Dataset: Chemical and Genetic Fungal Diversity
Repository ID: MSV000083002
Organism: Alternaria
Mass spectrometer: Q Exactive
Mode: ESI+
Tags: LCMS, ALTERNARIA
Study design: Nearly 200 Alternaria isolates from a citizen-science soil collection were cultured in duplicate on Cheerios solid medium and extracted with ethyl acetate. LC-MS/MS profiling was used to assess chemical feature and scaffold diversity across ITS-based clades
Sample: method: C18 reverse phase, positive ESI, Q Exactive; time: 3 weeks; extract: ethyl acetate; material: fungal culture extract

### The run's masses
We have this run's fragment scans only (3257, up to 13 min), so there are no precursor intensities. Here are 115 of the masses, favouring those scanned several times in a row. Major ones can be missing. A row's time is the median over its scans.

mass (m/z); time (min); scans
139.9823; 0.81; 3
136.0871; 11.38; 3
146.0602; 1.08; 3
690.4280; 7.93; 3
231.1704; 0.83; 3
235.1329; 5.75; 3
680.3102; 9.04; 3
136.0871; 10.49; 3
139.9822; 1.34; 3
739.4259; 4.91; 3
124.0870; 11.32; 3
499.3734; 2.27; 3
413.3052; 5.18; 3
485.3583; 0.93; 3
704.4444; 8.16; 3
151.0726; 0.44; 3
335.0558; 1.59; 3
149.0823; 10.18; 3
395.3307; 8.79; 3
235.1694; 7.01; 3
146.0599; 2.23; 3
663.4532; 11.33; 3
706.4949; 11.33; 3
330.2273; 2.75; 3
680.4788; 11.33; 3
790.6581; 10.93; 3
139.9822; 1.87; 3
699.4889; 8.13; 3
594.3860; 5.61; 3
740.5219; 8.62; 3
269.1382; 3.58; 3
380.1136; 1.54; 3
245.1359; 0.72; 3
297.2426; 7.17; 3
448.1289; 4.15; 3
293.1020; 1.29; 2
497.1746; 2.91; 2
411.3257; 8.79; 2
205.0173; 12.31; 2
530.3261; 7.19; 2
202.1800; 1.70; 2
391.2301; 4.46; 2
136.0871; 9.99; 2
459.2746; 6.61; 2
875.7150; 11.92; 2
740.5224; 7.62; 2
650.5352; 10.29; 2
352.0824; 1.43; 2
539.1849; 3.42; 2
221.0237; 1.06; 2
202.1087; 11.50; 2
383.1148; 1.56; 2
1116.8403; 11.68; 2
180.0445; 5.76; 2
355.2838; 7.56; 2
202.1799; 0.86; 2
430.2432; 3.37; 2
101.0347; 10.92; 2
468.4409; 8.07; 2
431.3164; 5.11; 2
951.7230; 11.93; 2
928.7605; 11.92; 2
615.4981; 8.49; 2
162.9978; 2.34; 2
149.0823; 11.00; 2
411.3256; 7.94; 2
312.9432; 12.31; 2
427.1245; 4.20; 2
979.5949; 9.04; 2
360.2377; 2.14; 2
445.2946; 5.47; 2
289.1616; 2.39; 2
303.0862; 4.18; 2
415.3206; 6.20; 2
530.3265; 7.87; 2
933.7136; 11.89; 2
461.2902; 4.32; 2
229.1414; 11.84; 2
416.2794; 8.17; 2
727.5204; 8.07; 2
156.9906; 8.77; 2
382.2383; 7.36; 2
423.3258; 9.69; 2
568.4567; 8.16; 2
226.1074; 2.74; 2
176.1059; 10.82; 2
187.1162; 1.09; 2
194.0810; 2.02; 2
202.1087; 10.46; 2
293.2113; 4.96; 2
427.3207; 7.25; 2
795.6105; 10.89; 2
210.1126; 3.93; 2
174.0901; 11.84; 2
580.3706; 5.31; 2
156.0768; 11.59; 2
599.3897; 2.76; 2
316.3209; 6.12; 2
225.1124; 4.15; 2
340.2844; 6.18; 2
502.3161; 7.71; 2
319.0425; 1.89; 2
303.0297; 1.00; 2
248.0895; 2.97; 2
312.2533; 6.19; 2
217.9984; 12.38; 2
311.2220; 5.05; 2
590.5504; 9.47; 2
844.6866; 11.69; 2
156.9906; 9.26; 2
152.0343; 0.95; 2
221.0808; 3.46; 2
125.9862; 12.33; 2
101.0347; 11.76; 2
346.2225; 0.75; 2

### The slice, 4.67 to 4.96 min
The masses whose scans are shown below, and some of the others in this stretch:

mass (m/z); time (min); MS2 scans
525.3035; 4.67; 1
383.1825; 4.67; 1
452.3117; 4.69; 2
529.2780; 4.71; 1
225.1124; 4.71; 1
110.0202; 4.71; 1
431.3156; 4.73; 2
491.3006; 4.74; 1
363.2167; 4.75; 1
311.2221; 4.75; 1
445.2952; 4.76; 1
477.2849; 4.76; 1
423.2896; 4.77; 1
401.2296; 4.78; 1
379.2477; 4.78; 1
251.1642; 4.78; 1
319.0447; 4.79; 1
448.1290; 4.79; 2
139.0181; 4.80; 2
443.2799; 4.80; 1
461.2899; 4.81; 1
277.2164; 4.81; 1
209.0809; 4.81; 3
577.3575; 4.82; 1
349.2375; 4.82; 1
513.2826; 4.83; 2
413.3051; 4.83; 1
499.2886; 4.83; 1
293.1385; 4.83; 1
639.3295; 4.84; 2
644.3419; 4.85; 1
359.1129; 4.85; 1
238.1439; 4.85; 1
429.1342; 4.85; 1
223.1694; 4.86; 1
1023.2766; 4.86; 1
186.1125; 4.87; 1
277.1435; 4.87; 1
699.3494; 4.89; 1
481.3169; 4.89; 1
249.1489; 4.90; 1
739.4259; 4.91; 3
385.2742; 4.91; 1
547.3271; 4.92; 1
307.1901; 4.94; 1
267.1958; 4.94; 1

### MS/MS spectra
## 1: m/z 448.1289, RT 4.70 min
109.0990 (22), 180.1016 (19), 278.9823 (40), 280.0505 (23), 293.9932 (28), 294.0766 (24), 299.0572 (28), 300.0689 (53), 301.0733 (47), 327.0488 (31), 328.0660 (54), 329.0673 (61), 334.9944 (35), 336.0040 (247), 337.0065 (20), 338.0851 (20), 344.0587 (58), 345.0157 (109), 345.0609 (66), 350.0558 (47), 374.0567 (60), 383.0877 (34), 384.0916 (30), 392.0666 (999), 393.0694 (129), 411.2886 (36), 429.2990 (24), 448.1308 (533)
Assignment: Reads as metal adduct ion. Estimated probability 0.50.

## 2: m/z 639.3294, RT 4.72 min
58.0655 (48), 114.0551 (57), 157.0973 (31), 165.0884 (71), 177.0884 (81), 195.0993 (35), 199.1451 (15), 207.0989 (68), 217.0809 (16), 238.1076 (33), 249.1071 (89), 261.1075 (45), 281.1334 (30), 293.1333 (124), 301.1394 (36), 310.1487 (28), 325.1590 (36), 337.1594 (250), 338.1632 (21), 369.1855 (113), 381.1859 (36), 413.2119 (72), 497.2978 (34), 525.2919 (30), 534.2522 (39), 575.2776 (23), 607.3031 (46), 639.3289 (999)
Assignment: Mass differences fit CH4O to 607.3031. Fragments with one fitting formula: 157.0973 C7H13N2O2+, 114.0551 C5H8NO2+, 58.0655 C3H8N+. No formula scored well. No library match.

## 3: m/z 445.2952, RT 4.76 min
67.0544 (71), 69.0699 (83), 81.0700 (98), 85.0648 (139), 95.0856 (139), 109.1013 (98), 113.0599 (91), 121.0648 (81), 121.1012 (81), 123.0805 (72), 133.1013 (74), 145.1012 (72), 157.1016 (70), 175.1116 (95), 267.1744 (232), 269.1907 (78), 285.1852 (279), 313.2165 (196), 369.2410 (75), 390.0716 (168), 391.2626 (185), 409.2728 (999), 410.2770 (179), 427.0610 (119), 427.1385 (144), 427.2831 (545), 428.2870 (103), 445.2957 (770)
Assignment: The ion is C27H41O5+. Estimated probability 1.00.
Fragment ions: 445.2957 = C27H41O5+ (precursor) | 427.2831 = C27H39O4+ loss of H2O | 409.2728 = C27H37O3+ loss of 2 H2O | 391.2626 = C27H35O2+ loss of 3 H2O | 313.2165 = C21H29O2+ loss of C6H12O3 | 285.1852 = C19H25O2+ loss of C8H16O3 | 269.1907 = C19H25O+ loss of C8H16O4 | 267.1744 = C19H23O+ loss of C8H18O4 | 175.1116 = C12H15O+ | 157.1016 = C12H13+ | 145.1012 = C11H13+ | 133.1013 = C10H13+ | 123.0805 = C8H11O+ | 121.1012 = C9H13+ | 121.0648 = C8H9O+ | 113.0599 = C6H9O2+ | 109.1013 = C8H13+ | 95.0856 = C7H11+ | 85.0648 = C5H9O+ | 81.0700 = C6H9+ | 69.0699 = C5H9+ | 67.0544 = C5H7+

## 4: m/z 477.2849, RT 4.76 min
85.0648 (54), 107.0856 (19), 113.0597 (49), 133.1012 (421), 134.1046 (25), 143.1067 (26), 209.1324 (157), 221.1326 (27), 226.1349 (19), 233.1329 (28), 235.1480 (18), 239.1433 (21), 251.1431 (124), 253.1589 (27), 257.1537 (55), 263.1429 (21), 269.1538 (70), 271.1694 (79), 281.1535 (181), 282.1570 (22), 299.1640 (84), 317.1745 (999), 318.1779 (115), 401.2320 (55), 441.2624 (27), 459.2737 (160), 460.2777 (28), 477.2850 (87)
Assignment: The ion is C27H41O7+. Estimated probability 0.95.
Fragment ions: 477.2850 = C27H41O7+ (precursor) | 459.2737 = C27H39O6+ loss of H2O | 401.2320 = C24H33O5+ loss of C3H8O2 | 317.1745 = C19H25O4+ loss of C8H16O3 | 299.1640 = C19H23O3+ loss of C8H18O4 | 271.1694 = C18H23O2+ | 269.1538 = C18H21O2+ | 257.1537 = C17H21O2+ | 251.1431 = C18H19O+ | 209.1324 = C16H17+ | 133.1012 = C10H13+ | 113.0597 = C6H9O2+ | 85.0648 = C5H9O+

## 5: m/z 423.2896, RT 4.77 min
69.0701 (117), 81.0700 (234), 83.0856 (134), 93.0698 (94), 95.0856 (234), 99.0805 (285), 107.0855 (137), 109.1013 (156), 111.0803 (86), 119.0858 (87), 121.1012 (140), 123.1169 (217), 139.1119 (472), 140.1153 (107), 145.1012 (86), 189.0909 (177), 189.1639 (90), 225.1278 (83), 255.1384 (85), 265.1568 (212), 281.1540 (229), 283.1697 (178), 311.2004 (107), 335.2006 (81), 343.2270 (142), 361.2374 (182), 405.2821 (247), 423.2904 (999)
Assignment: Ion formula probably C28H39O3+. Estimated probability 0.83.
Fragment ions: 423.2904 = C28H39O3+ (precursor) | 343.2270 = C22H31O3+ loss of C6H8 | 335.2006 = C23H27O2+ loss of C5H12O | 311.2004 = C21H27O2+ loss of C7H12O | 283.1697 = C19H23O2+ loss of C9H16O | 281.1540 = C19H21O2+ loss of C9H18O | 255.1384 = C17H19O2+ loss of C11H20O | 225.1278 = C16H17O+ loss of C12H22O2 | 189.1639 = C14H21+ | 189.0909 = C12H13O2+ | 145.1012 = C11H13+ | 139.1119 = C9H15O+ | 123.1169 = C9H15+ | 121.1012 = C9H13+ | 119.0858 = C9H11+ | 111.0803 = C7H11O+ | 109.1013 = C8H13+ | 107.0855 = C8H11+ | 99.0805 = C6H11O+ | 95.0856 = C7H11+ | 93.0698 = C7H9+ | 83.0856 = C6H11+ | 81.0700 = C6H9+ | 69.0701 = C5H9+

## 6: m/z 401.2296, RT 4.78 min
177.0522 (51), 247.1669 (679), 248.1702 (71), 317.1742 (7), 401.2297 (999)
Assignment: Ion C22H34NaO5+, likely [M+Na]+ of C22H34O5; structure open. Estimated probability 1.00. Class: Prenol lipids.
Structure candidates for C22H34O5 [M+Na]+, most likely first: Tricycloalternarene 7b, COC1CCC2=C(CC3C(C(C)CCC(O)C(C)(C)O)=CCC3(C)O2)C1=O (0.09) | Tricycloalternarene 7a, COC1CCC(=O)C2=C1OC1(C)CC=C(C(C)CCC(O)C(C)(C)O)C1C2 (0.07) | other (0.84)
Fragment ions: 401.2297 = C22H34NaO5+ (precursor) | 247.1669 = C14H24NaO2+ loss of C8H10O3 | 177.0522 = C8H10NaO3+

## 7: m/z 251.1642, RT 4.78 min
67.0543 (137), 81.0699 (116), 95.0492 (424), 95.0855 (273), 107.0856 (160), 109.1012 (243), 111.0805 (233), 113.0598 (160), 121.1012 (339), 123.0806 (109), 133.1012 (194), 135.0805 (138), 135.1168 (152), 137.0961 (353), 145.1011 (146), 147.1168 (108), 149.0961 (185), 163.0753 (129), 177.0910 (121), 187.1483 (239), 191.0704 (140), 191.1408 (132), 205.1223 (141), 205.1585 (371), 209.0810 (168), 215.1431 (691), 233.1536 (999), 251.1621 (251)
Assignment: The ion is C15H23O3+. A better scan would help confirm this. Estimated probability 0.98.
Fragment ions: 251.1621 = C15H23O3+ (precursor) | 233.1536 = C15H21O2+ loss of H2O | 215.1431 = C15H19O+ loss of 2 H2O | 205.1585 = C14H21O+ loss of CH2O2 | 205.1223 = C13H17O2+ loss of C2H6O | 187.1483 = C14H19+ loss of CH2O2 + H2O | 177.0910 = C11H13O2+ loss of C4H10O | 163.0753 = C10H11O2+ loss of C5H12O | 149.0961 = C10H13O+ loss of C5H10O2 | 147.1168 = C11H15+ loss of C4H8O3 | 145.1011 = C11H13+ loss of C4H10O3 | 137.0961 = C9H13O+ loss of C6H10O2 | 135.1168 = C10H15+ loss of C5H8O3 | 135.0805 = C9H11O+ loss of C6H12O2 | 133.1012 = C10H13+ loss of C5H10O3 | 123.0806 = C8H11O+ loss of C7H12O2 | 121.1012 = C9H13+ loss of C6H10O3 | 113.0598 = C6H9O2+ loss of C9H14O | 111.0805 = C7H11O+ loss of C8H12O2 | 109.1012 = C8H13+ loss of C7H10O3 | 107.0856 = C8H11+ loss of C7H12O3 | 95.0855 = C7H11+ loss of C8H12O3 | 95.0492 = C6H7O+ loss of C9H16O2 | 81.0699 = C6H9+ loss of C9H14O3 | 67.0543 = C5H7+ loss of C10H16O3

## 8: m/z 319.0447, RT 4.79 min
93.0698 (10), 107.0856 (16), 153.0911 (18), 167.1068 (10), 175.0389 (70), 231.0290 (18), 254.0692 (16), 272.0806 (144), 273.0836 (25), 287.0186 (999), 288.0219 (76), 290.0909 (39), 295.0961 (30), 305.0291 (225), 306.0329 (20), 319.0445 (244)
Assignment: Tentatively Lateropyrone, COC(=O)c1oc(=O)c2c(O)c3c(=O)cc(C)oc3cc2c1O or a related isomer (C15H10O8, [M+H]+). Estimated probability 0.66.
Structure candidates for C15H10O8 [M+H]+, most likely first: Lateropyrone, COC(=O)c1oc(=O)c2c(O)c3c(=O)cc(C)oc3cc2c1O (0.43) | COC(=O)c1c(C)c2c(=O)cc(O)c3c(O)oc(O)c(c1=O)c32 (0.15) | other (0.42)
Fragment ions: 319.0445 = C15H11O8+ (precursor) | 305.0291 = C14H9O8+ loss of CH2 | 175.0389 = C10H7O3+ loss of C5H4O5

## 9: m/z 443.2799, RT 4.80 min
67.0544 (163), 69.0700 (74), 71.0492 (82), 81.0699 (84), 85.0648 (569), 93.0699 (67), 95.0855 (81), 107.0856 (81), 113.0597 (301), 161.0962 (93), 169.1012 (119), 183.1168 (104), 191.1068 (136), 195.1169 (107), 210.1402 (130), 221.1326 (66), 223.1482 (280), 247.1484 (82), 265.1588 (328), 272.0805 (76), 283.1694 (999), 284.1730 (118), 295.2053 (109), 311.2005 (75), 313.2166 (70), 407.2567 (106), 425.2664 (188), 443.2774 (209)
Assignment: The ion is C27H39O5+. Estimated probability 1.00. Class: Steroids and steroid derivatives.
Fragment ions: 443.2774 = C27H39O5+ (precursor) | 313.2166 = C21H29O2+ loss of C6H10O3 | 311.2005 = C21H27O2+ loss of C6H12O3 | 295.2053 = C21H27O+ loss of C6H12O4 | 283.1694 = C19H23O2+ loss of C8H16O3 | 265.1588 = C19H21O+ loss of C8H18O4 | 223.1482 = C17H19+ | 221.1326 = C17H17+ | 210.1402 = C16H18+• | 195.1169 = C15H15+ | 191.1068 = C12H15O2+ | 183.1168 = C14H15+ | 169.1012 = C13H13+ | 161.0962 = C11H13O+ | 113.0597 = C6H9O2+ | 107.0856 = C8H11+ | 95.0855 = C7H11+ | 93.0699 = C7H9+ | 85.0648 = C5H9O+ | 81.0699 = C6H9+ | 71.0492 = C4H7O+ | 69.0700 = C5H9+ | 67.0544 = C5H7+

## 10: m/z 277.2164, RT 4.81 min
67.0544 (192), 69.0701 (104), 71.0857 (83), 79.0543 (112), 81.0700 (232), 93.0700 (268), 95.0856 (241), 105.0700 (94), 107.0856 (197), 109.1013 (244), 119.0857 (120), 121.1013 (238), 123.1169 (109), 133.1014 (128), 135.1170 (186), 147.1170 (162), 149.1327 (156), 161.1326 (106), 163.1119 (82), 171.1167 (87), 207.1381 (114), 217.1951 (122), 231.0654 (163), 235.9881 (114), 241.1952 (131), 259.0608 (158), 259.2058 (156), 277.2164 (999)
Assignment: The ion is C18H29O2+. Estimated probability 1.00. Class: Fatty Acyls.
Fragment ions: 277.2164 = C18H29O2+ (precursor) | 259.2058 = C18H27O+ loss of H2O | 241.1952 = C18H25+ loss of 2 H2O | 217.1951 = C16H25+ loss of C2H4O2 | 207.1381 = C13H19O2+ loss of C5H10 | 163.1119 = C11H15O+ loss of C7H14O | 161.1326 = C12H17+ loss of C6H12O2 | 149.1327 = C11H17+ loss of C7H12O2 | 147.1170 = C11H15+ loss of C7H14O2 | 135.1170 = C10H15+ loss of C8H14O2 | 133.1014 = C10H13+ loss of C8H16O2 | 123.1169 = C9H15+ loss of C9H14O2 | 121.1013 = C9H13+ loss of C9H16O2 | 119.0857 = C9H11+ loss of C9H18O2 | 109.1013 = C8H13+ loss of C10H16O2 | 107.0856 = C8H11+ loss of C10H18O2 | 105.0700 = C8H9+ loss of C10H20O2 | 95.0856 = C7H11+ loss of C11H18O2 | 93.0700 = C7H9+ loss of C11H20O2 | 81.0700 = C6H9+ loss of C12H20O2 | 79.0543 = C6H7+ loss of C12H22O2 | 71.0857 = C5H11+ | 69.0701 = C5H9+ | 67.0544 = C5H7+

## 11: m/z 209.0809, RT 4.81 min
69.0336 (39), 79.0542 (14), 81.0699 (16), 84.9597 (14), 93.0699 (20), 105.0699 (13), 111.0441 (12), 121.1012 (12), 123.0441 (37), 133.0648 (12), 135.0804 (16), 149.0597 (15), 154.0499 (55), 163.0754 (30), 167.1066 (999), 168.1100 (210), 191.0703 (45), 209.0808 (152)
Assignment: The ion is C11H13O4+. Much of the strong signal is not assigned to this ion.

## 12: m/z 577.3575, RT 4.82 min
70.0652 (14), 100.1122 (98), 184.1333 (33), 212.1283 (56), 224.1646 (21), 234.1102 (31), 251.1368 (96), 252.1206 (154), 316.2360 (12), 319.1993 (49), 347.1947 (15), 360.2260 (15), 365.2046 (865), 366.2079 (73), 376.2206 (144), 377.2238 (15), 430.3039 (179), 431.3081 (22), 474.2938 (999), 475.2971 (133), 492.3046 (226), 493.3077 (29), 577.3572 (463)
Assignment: Ion C28H50N4NaO7+, likely [M+Na]+ of C28H50N4O7; structure open. Estimated probability 0.94.
Fragment ions: 577.3572 = C28H50N4NaO7+ (precursor) | 492.3046 = C24H43N3NaO6+ loss of C4H7NO | 474.2938 = C24H41N3NaO5+ loss of C4H9NO2 | 430.3039 = C23H41N3NaO3+ loss of C5H9NO4 | 376.2206 = C18H31N3NaO4+ | 365.2046 = C17H30N2NaO5+ | 319.1993 = C16H28N2NaO3+ | 252.1206 = C11H19NNaO4+ | 251.1368 = C11H20N2NaO3+ | 212.1283 = C11H18NO3+ | 100.1122 = C6H14N+

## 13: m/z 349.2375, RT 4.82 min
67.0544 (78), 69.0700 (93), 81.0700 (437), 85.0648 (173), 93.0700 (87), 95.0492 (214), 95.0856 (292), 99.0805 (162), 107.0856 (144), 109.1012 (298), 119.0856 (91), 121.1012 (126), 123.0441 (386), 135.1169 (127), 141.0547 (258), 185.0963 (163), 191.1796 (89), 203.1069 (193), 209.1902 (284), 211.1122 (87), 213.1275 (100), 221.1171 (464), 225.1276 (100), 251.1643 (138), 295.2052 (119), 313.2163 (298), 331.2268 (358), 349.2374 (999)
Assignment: The ion is C21H33O4+. Estimated probability 1.00. Class: Prenol lipids.
Fragment ions: 349.2374 = C21H33O4+ (precursor) | 331.2268 = C21H31O3+ loss of H2O | 313.2163 = C21H29O2+ loss of 2 H2O | 295.2052 = C21H27O+ loss of 3 H2O | 251.1643 = C15H23O3+ loss of C6H10O | 221.1171 = C13H17O3+ loss of C8H16O | 209.1902 = C14H25O+ loss of C7H8O3 | 203.1069 = C13H15O2+ loss of C8H18O2 | 191.1796 = C14H23+ loss of C7H10O4 | 185.0963 = C13H13O+ | 141.0547 = C7H9O3+ | 135.1169 = C10H15+ | 123.0441 = C7H7O2+ | 121.1012 = C9H13+ | 119.0856 = C9H11+ | 109.1012 = C8H13+ | 107.0856 = C8H11+ | 99.0805 = C6H11O+ | 95.0856 = C7H11+ | 95.0492 = C6H7O+ | 93.0700 = C7H9+ | 85.0648 = C5H9O+ | 81.0700 = C6H9+ | 69.0700 = C5H9+ | 67.0544 = C5H7+

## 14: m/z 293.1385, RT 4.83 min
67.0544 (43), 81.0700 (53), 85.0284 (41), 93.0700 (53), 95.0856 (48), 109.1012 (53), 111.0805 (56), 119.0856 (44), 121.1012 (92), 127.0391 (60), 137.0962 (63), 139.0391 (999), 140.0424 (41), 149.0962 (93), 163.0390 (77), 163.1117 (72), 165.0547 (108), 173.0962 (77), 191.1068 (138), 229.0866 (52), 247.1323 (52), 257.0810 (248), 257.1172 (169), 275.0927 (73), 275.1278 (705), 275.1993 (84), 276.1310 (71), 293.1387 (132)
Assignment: The ion is C16H21O5+. Estimated probability 0.98.
Fragment ions: 293.1387 = C16H21O5+ (precursor) | 275.1278 = C16H19O4+ loss of H2O | 257.1172 = C16H17O3+ loss of 2 H2O | 247.1323 = C15H19O3+ loss of CH2O2 | 229.0866 = C14H13O3+ | 191.1068 = C12H15O2+ loss of C4H6O3 | 173.0962 = C12H13O+ loss of C4H8O4 | 165.0547 = C9H9O3+ loss of C7H12O2 | 163.1117 = C11H15O+ loss of C5H6O4 | 163.0390 = C9H7O3+ loss of C7H14O2 | 149.0962 = C10H13O+ loss of C6H8O4 | 139.0391 = C7H7O3+ loss of C9H14O2 | 137.0962 = C9H13O+ loss of C7H8O4 | 127.0391 = C6H7O3+ loss of C10H14O2 | 121.1012 = C9H13+ loss of C7H8O5 | 119.0856 = C9H11+ loss of C7H10O5 | 111.0805 = C7H11O+ loss of C9H10O4 | 109.1012 = C8H13+ loss of C8H8O5 | 95.0856 = C7H11+ loss of C9H10O5 | 93.0700 = C7H9+ | 85.0284 = C4H5O2+ | 81.0700 = C6H9+ | 67.0544 = C5H7+

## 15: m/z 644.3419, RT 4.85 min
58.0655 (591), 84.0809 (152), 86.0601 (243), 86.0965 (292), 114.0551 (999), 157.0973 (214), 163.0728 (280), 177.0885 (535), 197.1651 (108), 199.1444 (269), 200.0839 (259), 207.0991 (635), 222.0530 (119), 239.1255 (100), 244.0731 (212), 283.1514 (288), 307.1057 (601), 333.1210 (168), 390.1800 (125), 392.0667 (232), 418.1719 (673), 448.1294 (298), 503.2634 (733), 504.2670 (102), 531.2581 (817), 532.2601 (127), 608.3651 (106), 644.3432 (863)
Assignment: Tentatively [b-MePro] destruxin E chlorohydrin, CCC(C)C1NC(=O)C2C(C)CCN2C(=O)C(CC(O)CCl)OC(=O)CCNC(=O)C(C)N(C)C(=O)C(C(C)C)N(C)C1=O or a related isomer (C30H50ClN5O8, [M+H]+). Estimated probability 0.52. Class: Peptidomimetics.
Structure candidates for C30H50ClN5O8 [M+H]+, most likely first: [b-MePro] destruxin E chlorohydrin, CCC(C)C1NC(=O)C2C(C)CCN2C(=O)C(CC(O)CCl)OC(=O)CCNC(=O)C(C)N(C)C(=O)C(C(C)C)N(C)C1=O (0.35) | other (0.65)
Fragment ions: 644.3432 = C30H51ClN5O8+ (precursor) | 608.3651 = C30H50N5O8+ loss of HCl | 531.2581 = C24H40ClN4O7+ loss of C6H11NO | 503.2634 = C23H40ClN4O6+ loss of C7H11NO2 | 390.1800 = C17H29ClN3O5+ | 333.1210 = C14H22ClN2O5+ | 307.1057 = C12H20ClN2O5+ | 244.0731 = C11H15ClNO3+ | 222.0530 = C8H13ClNO4+ | 200.0839 = C10H15ClNO+ | 199.1444 = C10H19N2O2+ | 197.1651 = C11H21N2O+ | 157.0973 = C7H13N2O2+ | 114.0551 = C5H8NO2+ | 86.0965 = C5H12N+ | 86.0601 = C4H8NO+ | 84.0809 = C5H10N+ | 58.0655 = C3H8N+

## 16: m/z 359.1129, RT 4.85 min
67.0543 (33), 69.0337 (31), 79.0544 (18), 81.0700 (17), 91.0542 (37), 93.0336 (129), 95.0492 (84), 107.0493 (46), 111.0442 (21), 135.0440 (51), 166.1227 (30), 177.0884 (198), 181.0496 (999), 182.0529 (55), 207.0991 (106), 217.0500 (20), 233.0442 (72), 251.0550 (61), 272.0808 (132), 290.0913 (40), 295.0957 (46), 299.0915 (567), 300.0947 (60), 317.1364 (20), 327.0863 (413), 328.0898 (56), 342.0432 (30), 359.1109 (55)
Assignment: Ion C19H19O7+, likely [M+H]+ of C19H18O7; structure open. Estimated probability 0.75.
Fragment ions: 359.1109 = C19H19O7+ (precursor) | 327.0863 = C18H15O6+ loss of CH4O | 299.0915 = C17H15O5+ loss of C2H4O2 | 295.0957 = C18H15O4+ loss of CH2O2 + H2O | 251.0550 = C12H11O6+ loss of C7H8O | 233.0442 = C12H9O5+ loss of C7H10O2 | 181.0496 = C9H9O4+ loss of C10H10O3 | 135.0440 = C8H7O2+ | 107.0493 = C7H7O+ | 95.0492 = C6H7O+ | 93.0336 = C6H5O+

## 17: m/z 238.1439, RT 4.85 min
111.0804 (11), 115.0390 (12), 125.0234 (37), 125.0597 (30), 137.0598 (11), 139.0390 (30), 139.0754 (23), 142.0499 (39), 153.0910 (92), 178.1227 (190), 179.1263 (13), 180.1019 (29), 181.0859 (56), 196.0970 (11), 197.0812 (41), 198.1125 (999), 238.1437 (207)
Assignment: The ion is C13H20NO3+. Estimated probability 1.00.
Fragment ions: 238.1437 = C13H20NO3+ (precursor) | 198.1125 = C10H16NO3+ loss of C3H4 | 181.0859 = C10H13O3+ loss of C3H7N | 178.1227 = C11H16NO+ loss of C2H4O2 | 153.0910 = C9H13O2+ loss of C4H7NO

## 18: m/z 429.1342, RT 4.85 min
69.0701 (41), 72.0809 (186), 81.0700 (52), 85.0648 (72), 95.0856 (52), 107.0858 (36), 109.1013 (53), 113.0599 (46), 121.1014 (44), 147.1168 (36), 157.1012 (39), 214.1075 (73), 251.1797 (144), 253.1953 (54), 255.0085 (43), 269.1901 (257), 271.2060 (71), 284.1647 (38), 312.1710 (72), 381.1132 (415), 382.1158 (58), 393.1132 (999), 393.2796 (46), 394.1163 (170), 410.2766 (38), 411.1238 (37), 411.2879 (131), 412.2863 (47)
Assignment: Mass differences fit 2 H2O to 393.1132. Fragments with one fitting formula: 109.1013 C8H13+, 95.0856 C7H11+, 85.0648 C5H9O+, 81.0700 C6H9+, 72.0809 C4H10N+. No formula scored well. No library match.

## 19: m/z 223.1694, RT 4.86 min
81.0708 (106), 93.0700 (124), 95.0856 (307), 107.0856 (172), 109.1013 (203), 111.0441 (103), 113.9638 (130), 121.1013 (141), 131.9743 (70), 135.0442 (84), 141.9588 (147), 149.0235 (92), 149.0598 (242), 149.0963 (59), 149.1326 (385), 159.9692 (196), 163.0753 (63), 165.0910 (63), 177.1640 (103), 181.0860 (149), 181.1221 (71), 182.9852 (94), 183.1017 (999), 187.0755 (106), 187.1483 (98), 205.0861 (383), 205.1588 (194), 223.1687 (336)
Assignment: The ion is C14H23O2+.

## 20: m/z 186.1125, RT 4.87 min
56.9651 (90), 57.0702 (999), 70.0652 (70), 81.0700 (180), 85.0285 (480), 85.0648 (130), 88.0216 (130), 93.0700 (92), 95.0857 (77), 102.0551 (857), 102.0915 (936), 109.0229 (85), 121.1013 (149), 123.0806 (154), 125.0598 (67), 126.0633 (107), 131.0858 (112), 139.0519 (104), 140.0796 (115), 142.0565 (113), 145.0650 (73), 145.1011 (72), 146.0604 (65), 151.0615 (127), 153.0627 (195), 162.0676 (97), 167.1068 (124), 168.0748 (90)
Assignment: Ion C9H16NO3+, likely [M+H]+ of C9H15NO3; structure open. Estimated probability 0.80.
Structure candidates for C9H15NO3 [M+H]+, most likely first: CC(=O)CC(=O)NC(=O)CC(C)C (in silico) (0.07) | 2-methyl-N-(3-oxobutanoyl)butanamide, CCC(C)C(=O)NC(=O)CC(C)=O (0.06) | N-(3-oxobutanoyl)pentanamide, CCCCC(=O)NC(=O)CC(C)=O (0.04) | other (0.83)
Fragment ions: 125.0598 = C7H9O2+ loss of C2H7NO | 123.0806 = C8H11O+ loss of CH5NO2 | 102.0915 = C5H12NO+ loss of C4H4O2 | 102.0551 = C4H8NO2+ loss of C5H8O | 95.0857 = C7H11+ loss of C2H5NO3 | 93.0700 = C7H9+ loss of C2H7NO3 | 85.0648 = C5H9O+ loss of C4H7NO2 | 85.0285 = C4H5O2+ loss of C5H11NO | 81.0700 = C6H9+ loss of C3H7NO3 | 70.0652 = C4H8N+ loss of C5H8O3 | 57.0702 = C4H9+ loss of C5H7NO3

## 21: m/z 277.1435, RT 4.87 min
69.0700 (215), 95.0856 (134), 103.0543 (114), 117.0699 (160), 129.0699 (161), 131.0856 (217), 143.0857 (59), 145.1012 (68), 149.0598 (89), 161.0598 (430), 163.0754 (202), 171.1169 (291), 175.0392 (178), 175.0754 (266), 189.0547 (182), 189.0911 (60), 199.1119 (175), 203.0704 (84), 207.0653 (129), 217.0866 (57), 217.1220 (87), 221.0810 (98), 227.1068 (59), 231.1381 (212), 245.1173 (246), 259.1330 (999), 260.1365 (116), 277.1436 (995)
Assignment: The ion is C16H21O4+. Estimated probability 0.99.
Fragment ions: 277.1436 = C16H21O4+ (precursor) | 259.1330 = C16H19O3+ loss of H2O | 245.1173 = C15H17O3+ loss of CH4O | 231.1381 = C15H19O2+ loss of CH2O2 | 227.1068 = C15H15O2+ | 221.0810 = C12H13O4+ loss of C4H8 | 217.1220 = C14H17O2+ loss of C2H4O2 | 217.0866 = C13H13O3+ loss of C3H8O | 207.0653 = C11H11O4+ loss of C5H10 | 203.0704 = C12H11O3+ loss of C4H10O | 199.1119 = C14H15O+ loss of C2H6O3 | 189.0911 = C12H13O2+ loss of C4H8O2 | 189.0547 = C11H9O3+ loss of C5H12O | 175.0754 = C11H11O2+ loss of C5H10O2 | 175.0392 = C10H7O3+ loss of C6H14O | 171.1169 = C13H15+ loss of C3H6O4 | 163.0754 = C10H11O2+ loss of C6H10O2 | 161.0598 = C10H9O2+ loss of C6H12O2 | 149.0598 = C9H9O2+ loss of C7H12O2 | 145.1012 = C11H13+ loss of C5H8O4 | 143.0857 = C11H11+ loss of C5H10O4 | 131.0856 = C10H11+ loss of C6H10O4 | 129.0699 = C10H9+ loss of C6H12O4 | 117.0699 = C9H9+ loss of C7H12O4 | 103.0543 = C8H7+ loss of C8H14O4 | 95.0856 = C7H11+ loss of C9H10O4 | 69.0700 = C5H9+

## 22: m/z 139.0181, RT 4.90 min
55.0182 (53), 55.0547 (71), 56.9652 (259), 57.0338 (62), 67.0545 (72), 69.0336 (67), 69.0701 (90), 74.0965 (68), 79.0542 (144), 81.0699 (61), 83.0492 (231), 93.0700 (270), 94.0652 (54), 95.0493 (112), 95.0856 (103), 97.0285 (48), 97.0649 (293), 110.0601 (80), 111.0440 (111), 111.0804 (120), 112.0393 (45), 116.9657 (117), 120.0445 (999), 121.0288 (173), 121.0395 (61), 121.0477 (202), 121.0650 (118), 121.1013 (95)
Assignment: Probably not a sample metabolite as such: calcium adduct ion, CaC4H7N2O+. A better scan would help confirm this. Estimated probability 0.77.

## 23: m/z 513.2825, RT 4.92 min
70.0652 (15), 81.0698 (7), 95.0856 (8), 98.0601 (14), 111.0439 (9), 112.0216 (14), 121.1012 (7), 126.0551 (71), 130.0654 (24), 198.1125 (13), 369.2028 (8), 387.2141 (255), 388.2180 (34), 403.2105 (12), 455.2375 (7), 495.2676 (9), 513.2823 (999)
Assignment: Ion C28H42NaO7+, likely [M+Na]+ of C28H42O7; structure open. Estimated probability 0.92. Class: Steroids and steroid derivatives. A better scan would help confirm this.
Fragment ions: 513.2823 = C28H42NaO7+ (precursor) | 387.2141 = C21H32NaO5+ loss of C7H10O2

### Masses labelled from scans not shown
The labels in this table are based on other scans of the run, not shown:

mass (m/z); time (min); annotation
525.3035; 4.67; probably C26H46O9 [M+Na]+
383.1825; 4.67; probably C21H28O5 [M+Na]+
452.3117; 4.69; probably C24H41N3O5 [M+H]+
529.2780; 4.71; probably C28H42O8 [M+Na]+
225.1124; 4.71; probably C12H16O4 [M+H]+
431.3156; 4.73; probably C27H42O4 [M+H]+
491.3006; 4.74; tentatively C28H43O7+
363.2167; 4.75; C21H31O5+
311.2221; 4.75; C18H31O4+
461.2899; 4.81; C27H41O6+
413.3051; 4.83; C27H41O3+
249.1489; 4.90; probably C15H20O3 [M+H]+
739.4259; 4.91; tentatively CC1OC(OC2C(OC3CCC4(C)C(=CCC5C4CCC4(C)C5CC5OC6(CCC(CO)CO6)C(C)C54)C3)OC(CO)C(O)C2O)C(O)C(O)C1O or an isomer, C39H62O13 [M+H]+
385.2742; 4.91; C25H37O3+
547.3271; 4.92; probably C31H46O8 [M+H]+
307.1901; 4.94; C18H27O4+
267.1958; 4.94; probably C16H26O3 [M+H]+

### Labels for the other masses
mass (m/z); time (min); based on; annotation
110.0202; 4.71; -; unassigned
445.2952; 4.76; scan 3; C27H41O5+
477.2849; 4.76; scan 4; C27H41O7+
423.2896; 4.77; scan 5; tentatively C28H39O3+
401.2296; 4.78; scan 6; probably C22H34O5 [M+Na]+
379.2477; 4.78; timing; probably [M+H]+ of the molecule that gives 401.2296 (C22H34O5)
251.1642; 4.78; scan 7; probably C15H23O3+
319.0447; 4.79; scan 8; tentatively Lateropyrone or an isomer, C15H10O8 [M+H]+
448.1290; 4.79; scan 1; probably a metal adduct ion
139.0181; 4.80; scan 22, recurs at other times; probably a calcium adduct ion (perhaps background, or a peak's tail)
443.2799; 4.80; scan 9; C27H39O5+
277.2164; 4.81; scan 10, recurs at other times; C18H29O2+ (perhaps background, or a peak's tail)
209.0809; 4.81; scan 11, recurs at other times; probably C11H13O4+ (the spectrum may be mixed) (perhaps background, or a peak's tail)
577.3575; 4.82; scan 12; probably C28H50N4O7 [M+Na]+
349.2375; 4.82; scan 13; C21H33O4+
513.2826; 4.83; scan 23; probably C28H42O7 [M+Na]+
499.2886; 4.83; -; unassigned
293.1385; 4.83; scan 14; C16H21O5+
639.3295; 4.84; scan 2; unassigned
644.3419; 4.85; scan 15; tentatively [b-MePro] destruxin E chlorohydrin or an isomer, C30H50ClN5O8 [M+H]+
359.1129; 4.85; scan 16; probably C19H18O7 [M+H]+
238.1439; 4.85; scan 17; C13H20NO3+
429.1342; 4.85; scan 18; unassigned
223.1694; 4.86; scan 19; probably C14H23O2+
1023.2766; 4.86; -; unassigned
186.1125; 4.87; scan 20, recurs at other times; probably C9H15NO3 [M+H]+ (perhaps background, or a peak's tail)
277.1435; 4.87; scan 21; C16H21O4+
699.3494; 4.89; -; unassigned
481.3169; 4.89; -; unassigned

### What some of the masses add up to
- At 4.78 min, 2 masses probably come from one molecule, C22H34O5: 401.2296 [M+Na]+ and 379.2477 [M+H]+.